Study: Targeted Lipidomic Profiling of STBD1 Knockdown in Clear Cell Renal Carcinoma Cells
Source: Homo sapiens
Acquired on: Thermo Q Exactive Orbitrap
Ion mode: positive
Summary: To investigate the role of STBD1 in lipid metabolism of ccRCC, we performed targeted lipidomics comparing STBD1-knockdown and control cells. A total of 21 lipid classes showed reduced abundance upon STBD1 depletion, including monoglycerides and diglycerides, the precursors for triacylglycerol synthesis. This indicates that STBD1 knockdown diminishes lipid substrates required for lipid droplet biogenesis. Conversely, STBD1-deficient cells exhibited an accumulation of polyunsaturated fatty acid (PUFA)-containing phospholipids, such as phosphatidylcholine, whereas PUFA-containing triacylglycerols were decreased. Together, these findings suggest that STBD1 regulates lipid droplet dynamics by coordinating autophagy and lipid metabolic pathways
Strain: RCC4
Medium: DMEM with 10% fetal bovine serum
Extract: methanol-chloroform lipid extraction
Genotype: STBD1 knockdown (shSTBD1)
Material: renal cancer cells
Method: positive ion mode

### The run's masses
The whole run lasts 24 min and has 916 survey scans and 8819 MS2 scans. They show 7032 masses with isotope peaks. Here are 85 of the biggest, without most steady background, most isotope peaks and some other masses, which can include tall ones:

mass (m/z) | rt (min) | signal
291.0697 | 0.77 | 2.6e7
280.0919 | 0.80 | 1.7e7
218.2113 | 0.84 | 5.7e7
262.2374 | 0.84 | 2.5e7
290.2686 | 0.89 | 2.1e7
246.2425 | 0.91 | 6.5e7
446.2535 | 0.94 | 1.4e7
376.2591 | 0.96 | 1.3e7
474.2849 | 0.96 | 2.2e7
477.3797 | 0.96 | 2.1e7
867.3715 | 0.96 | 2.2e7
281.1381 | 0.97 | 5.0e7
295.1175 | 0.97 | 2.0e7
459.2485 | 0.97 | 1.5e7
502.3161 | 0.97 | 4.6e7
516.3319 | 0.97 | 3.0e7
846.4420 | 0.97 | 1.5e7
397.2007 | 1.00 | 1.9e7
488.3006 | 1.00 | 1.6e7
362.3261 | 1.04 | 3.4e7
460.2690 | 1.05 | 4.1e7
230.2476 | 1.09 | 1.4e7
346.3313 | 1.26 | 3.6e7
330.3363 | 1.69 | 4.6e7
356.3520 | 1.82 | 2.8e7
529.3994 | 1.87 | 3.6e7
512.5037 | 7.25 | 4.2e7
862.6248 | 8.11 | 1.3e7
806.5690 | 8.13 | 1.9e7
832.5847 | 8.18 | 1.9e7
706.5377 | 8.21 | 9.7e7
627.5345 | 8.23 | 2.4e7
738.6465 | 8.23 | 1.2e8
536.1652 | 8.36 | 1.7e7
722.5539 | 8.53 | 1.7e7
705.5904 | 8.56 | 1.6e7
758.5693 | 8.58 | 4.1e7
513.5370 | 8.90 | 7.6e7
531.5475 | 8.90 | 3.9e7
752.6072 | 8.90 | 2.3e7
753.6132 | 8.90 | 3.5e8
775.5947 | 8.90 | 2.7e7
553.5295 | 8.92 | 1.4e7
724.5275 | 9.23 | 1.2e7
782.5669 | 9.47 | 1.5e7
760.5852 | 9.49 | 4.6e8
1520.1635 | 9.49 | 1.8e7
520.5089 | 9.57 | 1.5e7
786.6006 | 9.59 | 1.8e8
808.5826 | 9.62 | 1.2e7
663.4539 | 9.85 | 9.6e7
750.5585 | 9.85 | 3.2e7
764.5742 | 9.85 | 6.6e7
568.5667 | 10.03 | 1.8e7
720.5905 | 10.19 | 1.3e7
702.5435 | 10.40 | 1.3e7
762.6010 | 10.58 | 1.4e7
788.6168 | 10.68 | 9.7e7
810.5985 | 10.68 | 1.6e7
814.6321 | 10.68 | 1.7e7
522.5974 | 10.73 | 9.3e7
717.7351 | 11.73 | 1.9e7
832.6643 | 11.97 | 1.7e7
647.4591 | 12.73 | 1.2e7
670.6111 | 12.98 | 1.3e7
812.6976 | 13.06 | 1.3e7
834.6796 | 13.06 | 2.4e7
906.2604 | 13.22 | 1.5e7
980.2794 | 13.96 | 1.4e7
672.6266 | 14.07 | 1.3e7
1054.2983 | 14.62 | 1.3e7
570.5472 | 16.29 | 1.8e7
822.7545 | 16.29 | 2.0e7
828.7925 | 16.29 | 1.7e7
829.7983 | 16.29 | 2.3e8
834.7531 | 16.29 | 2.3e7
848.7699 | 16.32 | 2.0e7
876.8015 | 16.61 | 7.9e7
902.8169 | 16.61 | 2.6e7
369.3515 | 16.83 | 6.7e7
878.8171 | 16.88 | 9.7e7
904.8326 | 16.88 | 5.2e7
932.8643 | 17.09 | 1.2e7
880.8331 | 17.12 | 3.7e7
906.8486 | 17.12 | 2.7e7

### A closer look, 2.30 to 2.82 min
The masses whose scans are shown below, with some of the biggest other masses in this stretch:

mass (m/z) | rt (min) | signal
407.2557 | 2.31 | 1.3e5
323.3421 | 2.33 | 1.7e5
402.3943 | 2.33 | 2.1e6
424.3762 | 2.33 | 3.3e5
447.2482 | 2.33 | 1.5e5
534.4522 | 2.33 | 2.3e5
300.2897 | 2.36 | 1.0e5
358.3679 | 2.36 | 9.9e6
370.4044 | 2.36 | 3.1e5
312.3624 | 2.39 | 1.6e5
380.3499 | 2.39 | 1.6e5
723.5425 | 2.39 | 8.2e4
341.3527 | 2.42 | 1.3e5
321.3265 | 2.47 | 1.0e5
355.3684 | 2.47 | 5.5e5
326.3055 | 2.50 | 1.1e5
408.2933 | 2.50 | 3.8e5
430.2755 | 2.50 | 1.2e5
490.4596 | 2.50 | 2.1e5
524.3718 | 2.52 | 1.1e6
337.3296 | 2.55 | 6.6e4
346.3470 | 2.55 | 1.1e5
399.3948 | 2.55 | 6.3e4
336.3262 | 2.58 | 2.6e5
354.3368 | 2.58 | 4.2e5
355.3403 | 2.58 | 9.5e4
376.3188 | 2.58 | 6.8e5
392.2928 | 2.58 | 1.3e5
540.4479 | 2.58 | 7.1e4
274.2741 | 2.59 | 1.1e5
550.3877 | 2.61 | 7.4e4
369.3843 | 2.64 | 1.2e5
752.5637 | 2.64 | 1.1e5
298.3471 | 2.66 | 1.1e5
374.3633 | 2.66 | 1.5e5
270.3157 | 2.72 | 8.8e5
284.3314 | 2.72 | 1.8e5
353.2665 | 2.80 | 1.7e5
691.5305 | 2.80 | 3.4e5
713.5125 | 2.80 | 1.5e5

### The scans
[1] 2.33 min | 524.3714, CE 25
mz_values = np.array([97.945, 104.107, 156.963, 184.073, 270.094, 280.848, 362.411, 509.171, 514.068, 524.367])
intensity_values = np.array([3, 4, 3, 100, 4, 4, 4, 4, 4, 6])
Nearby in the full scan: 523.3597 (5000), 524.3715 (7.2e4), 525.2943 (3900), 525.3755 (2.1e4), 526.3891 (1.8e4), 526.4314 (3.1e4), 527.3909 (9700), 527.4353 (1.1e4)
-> Fragments are those of a lysophosphatidylcholine. Mass fits LPC 18:0, C26H54NO7P, as [M+H]+.
Annotated peaks: 104.107: C5H14NO+ | 184.073: C5H15NO4P+

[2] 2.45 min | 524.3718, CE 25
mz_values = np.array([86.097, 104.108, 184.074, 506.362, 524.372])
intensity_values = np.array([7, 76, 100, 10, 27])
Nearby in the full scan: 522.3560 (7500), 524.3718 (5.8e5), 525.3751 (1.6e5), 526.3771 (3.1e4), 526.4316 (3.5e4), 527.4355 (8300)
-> Lipid: LPC 18:0 (C26H54NO7P, [M+H]+). Branching and the place of the chain on the backbone are not determined.
Annotated peaks: 86.097: C5H12N+ | 104.108: C5H14NO+ | 184.074: C5H15NO4P+ | 506.362: C26H53NO6P+ | 524.372: precursor

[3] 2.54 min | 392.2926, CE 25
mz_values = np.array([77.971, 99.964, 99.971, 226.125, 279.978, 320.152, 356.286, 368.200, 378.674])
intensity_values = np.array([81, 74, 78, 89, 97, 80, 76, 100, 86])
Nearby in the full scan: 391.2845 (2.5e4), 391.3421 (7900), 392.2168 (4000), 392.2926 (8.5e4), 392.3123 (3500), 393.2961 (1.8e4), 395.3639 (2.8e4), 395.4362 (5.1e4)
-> Composition C22H43KNO2+; not identified further. Another ion of the same compound would help confirm this. Some main peaks are unassigned, so the spectrum may be mixed.

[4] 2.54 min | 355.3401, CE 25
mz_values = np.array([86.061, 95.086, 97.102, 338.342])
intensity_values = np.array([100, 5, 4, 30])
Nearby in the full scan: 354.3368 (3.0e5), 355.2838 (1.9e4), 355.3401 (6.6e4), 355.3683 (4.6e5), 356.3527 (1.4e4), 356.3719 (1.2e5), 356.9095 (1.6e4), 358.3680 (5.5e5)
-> Tentative composition C22H44NO2+. What was isolated is the M+1 isotope of that ion. The spectrum may be mixed.

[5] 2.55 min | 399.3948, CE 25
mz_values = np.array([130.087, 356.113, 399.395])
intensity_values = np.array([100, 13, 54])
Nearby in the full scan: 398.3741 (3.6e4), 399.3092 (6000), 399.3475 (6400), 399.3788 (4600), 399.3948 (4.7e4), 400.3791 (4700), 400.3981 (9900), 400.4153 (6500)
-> Composition C24H51N2O2+; not identified further. A better scan would help confirm this.
Annotated peaks: 130.087: C6H12NO2+ | 399.395: precursor

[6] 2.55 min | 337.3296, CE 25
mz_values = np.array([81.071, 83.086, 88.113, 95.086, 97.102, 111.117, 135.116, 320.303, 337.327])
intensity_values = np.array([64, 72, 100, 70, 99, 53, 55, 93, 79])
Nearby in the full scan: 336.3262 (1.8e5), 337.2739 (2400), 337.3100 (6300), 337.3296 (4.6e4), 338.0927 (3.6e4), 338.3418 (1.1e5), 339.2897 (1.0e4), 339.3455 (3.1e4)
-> A weak lead: FA 22:2 amide, C22H41NO, [M+H]+. What was isolated is the M+1 isotope of that ion.

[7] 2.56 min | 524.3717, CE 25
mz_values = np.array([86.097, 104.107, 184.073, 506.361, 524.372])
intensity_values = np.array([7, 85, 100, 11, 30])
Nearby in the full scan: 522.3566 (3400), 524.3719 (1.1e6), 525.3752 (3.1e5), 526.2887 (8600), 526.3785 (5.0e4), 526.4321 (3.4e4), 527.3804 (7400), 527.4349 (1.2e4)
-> Fragments are those of a lysophosphatidylcholine. Mass fits LPC 18:0, C26H54NO7P, as [M+H]+.
Annotated peaks: 86.097: C5H12N+ | 104.107: C5H14NO+ | 184.073: C5H15NO4P+ | 524.372: precursor

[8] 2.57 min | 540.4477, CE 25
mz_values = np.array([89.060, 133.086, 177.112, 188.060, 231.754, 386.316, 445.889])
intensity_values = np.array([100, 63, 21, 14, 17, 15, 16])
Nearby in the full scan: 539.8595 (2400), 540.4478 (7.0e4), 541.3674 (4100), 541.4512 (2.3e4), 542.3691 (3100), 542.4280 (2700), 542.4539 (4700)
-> Tentatively CCCCCCCCCCCCCCOCCOCCOCCOCCOCCOCCOCCO or a related isomer (C28H58O8, [M+NH4]+). Class: Organooxygen compounds.
Ranked candidates for C28H58O8 [M+NH4]+: 34% CCCCCCCCCCCCCCOCCOCCOCCOCCOCCOCCOCCO | 66% none of these

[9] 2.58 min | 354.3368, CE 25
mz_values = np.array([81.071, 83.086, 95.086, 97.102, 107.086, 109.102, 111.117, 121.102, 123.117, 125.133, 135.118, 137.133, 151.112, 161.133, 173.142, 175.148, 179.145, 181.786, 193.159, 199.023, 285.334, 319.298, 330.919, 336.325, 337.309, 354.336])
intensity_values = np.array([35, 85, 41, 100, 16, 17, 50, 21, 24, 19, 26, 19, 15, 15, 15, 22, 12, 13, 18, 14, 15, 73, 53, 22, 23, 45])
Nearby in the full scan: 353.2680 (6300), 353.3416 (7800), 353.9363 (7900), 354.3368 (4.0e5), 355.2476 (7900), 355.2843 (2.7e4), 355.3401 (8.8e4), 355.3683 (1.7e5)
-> Elutes with scan 3, and the two masses fit one molecule, C22H43NO2, as [M+K]+ there and [M+H]+ here. The ion is then C22H44NO2+.
Annotated peaks: 81.071: C6H9+ | 83.086: C6H11+ | 95.086: C7H11+ | 97.102: C7H13+ | 107.086: C8H11+ | 109.102: C8H13+ | 111.117: C8H15+ | 121.102: C9H13+ | 123.117: C9H15+ | 125.133: C9H17+ | 135.118: C10H15+ | 137.133: C10H17+ | 151.112: C10H15O+ | 161.133: C12H17+ | 179.145: C12H19O+ | 354.336: precursor

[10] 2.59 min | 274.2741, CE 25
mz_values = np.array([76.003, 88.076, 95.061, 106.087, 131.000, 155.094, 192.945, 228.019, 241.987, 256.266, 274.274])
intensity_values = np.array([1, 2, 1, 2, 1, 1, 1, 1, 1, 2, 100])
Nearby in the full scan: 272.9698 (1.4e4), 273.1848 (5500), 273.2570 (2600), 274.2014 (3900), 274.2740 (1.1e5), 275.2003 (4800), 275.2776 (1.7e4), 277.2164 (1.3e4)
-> Composition C16H36NO2+; not identified further.

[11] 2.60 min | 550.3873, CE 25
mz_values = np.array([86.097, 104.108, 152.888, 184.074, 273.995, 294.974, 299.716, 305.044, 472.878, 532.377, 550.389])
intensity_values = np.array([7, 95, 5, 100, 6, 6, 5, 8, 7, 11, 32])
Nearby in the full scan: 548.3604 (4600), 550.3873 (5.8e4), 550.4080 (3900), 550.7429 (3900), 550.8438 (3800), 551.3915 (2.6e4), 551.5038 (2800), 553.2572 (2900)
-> LPC 20:1, C28H56NO7P, [M+H]+; lysophosphatidylcholine by its class-specific fragments. Double-bond position and branching are not determined.
Annotated peaks: 86.097: C5H12N+ | 104.108: C5H14NO+ | 184.074: C5H15NO4P+ | 532.377: C28H55NO6P+ | 550.389: precursor

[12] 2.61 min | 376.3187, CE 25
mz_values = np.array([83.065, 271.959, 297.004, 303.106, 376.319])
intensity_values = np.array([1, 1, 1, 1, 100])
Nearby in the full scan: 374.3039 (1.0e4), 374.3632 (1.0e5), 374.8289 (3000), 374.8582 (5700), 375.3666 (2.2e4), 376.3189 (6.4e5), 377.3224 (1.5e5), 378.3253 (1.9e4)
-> Elutes with scan 3, and the two masses fit one molecule, C22H43NO2, as [M+K]+ there and [M+Na]+ here. The ion is then C22H43NNaO2+.

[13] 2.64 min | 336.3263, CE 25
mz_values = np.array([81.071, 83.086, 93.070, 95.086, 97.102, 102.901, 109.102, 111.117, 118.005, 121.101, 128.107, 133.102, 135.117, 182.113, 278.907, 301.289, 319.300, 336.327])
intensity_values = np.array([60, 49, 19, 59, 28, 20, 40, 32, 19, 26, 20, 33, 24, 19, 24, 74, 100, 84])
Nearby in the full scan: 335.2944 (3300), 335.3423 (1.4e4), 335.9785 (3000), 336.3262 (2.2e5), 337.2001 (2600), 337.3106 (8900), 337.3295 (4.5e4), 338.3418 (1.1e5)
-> Tentative composition C22H42NO+.
Annotated peaks: 81.071: C6H9+ | 83.086: C6H11+ | 93.070: C7H9+ | 95.086: C7H11+ | 97.102: C7H13+ | 109.102: C8H13+ | 111.117: C8H15+ | 121.101: C9H13+ | 128.107: C7H14NO+ | 133.102: C10H13+ | 135.117: C10H15+ | 336.327: precursor

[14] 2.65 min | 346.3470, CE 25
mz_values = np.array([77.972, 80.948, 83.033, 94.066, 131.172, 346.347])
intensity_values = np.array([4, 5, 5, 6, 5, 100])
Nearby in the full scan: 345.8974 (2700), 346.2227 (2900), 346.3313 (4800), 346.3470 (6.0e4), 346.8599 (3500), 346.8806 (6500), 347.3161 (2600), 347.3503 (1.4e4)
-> Tentative composition C24H44N+.

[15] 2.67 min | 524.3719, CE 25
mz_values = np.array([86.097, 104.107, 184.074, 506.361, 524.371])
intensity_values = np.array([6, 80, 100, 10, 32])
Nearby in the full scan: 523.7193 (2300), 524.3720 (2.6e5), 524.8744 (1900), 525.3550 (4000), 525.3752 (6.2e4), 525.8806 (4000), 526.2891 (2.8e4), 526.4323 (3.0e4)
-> Fragments are those of a lysophosphatidylcholine. Mass fits LPC 18:0, C26H54NO7P, as [M+H]+.
Annotated peaks: 86.097: C5H12N+ | 104.107: C5H14NO+ | 184.074: C5H15NO4P+ | 506.361: C26H53NO6P+ | 524.371: precursor

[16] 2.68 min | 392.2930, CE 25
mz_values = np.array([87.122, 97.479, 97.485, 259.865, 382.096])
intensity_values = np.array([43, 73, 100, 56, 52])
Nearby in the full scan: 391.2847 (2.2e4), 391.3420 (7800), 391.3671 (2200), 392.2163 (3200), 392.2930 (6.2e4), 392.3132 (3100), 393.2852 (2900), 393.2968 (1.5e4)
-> Composition C22H43KNO2+; not identified further. Another ion of the same compound would help confirm this. Some main peaks are unassigned, so the spectrum may be mixed.

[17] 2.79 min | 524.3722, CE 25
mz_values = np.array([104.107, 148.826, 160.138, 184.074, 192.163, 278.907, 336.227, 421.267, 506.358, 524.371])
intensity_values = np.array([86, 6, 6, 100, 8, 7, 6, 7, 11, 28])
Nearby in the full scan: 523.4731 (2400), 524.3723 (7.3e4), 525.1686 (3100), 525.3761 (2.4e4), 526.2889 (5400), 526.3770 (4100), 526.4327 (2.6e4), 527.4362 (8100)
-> lysophosphatidylcholine; LPC 18:0; C26H54NO7P; [M+H]+.
Annotated peaks: 104.107: C5H14NO+ | 184.074: C5H15NO4P+ | 524.371: precursor

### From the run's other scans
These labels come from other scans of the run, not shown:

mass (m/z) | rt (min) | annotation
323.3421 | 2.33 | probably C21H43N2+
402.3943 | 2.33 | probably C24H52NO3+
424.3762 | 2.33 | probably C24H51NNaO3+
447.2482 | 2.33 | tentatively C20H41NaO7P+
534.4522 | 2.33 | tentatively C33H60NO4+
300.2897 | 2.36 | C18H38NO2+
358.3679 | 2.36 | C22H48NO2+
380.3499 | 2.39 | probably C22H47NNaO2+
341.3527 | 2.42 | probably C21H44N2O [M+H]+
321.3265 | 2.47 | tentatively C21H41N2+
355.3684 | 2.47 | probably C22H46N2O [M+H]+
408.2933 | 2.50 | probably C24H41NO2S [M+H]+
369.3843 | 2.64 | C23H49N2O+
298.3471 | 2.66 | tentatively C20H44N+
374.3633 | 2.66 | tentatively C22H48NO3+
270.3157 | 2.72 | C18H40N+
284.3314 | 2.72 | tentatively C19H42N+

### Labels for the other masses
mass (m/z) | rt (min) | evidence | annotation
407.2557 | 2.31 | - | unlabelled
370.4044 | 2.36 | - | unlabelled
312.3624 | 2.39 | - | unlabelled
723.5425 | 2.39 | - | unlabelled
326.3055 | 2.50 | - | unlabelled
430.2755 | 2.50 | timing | probably [M+Na]+ of the molecule that gives 408.2933 (C24H41NO2S)
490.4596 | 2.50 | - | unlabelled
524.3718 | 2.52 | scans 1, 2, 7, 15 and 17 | LPC 18:0, C26H54NO7P [M+H]+
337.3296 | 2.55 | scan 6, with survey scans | probably an isotope peak of 336.3262
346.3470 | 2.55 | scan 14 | tentatively C24H44N+
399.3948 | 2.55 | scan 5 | probably C24H51N2O2+
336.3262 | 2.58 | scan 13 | tentatively C22H42NO+
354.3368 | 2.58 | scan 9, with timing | probably [M+H]+ of the molecule that gives 376.3188 (C22H43NO2)
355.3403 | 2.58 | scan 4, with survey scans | probably an isotope peak of 354.3368
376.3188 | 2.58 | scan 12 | probably C22H43NNaO2+, which with 354.3368 and 392.2928 fits [M+Na]+ of C22H43NO2
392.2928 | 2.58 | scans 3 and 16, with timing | probably [M+K]+ of the molecule that gives 376.3188 (C22H43NO2)
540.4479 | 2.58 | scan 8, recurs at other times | tentatively CCCCCCCCCCCCCCOCCOCCOCCOCCOCCOCCOCCO or an isomer, C28H58O8 [M+NH4]+, usually a lab contaminant (perhaps background, or a peak's tail)
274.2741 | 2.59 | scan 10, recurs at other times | probably C16H36NO2+ (perhaps background, or a peak's tail)
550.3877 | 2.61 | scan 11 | LPC 20:1, C28H56NO7P [M+H]+
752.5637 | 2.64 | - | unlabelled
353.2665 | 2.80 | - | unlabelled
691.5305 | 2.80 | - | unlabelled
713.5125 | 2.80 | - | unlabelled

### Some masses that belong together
- At 2.50 min, 2 masses probably come from one molecule, C24H41NO2S: 408.2933 [M+H]+ and 430.2755 [M+Na]+.
- At 2.58 min, 3 masses probably come from one molecule, C22H43NO2: 376.3188 [M+Na]+, 354.3368 [M+H]+ and 392.2928 [M+K]+.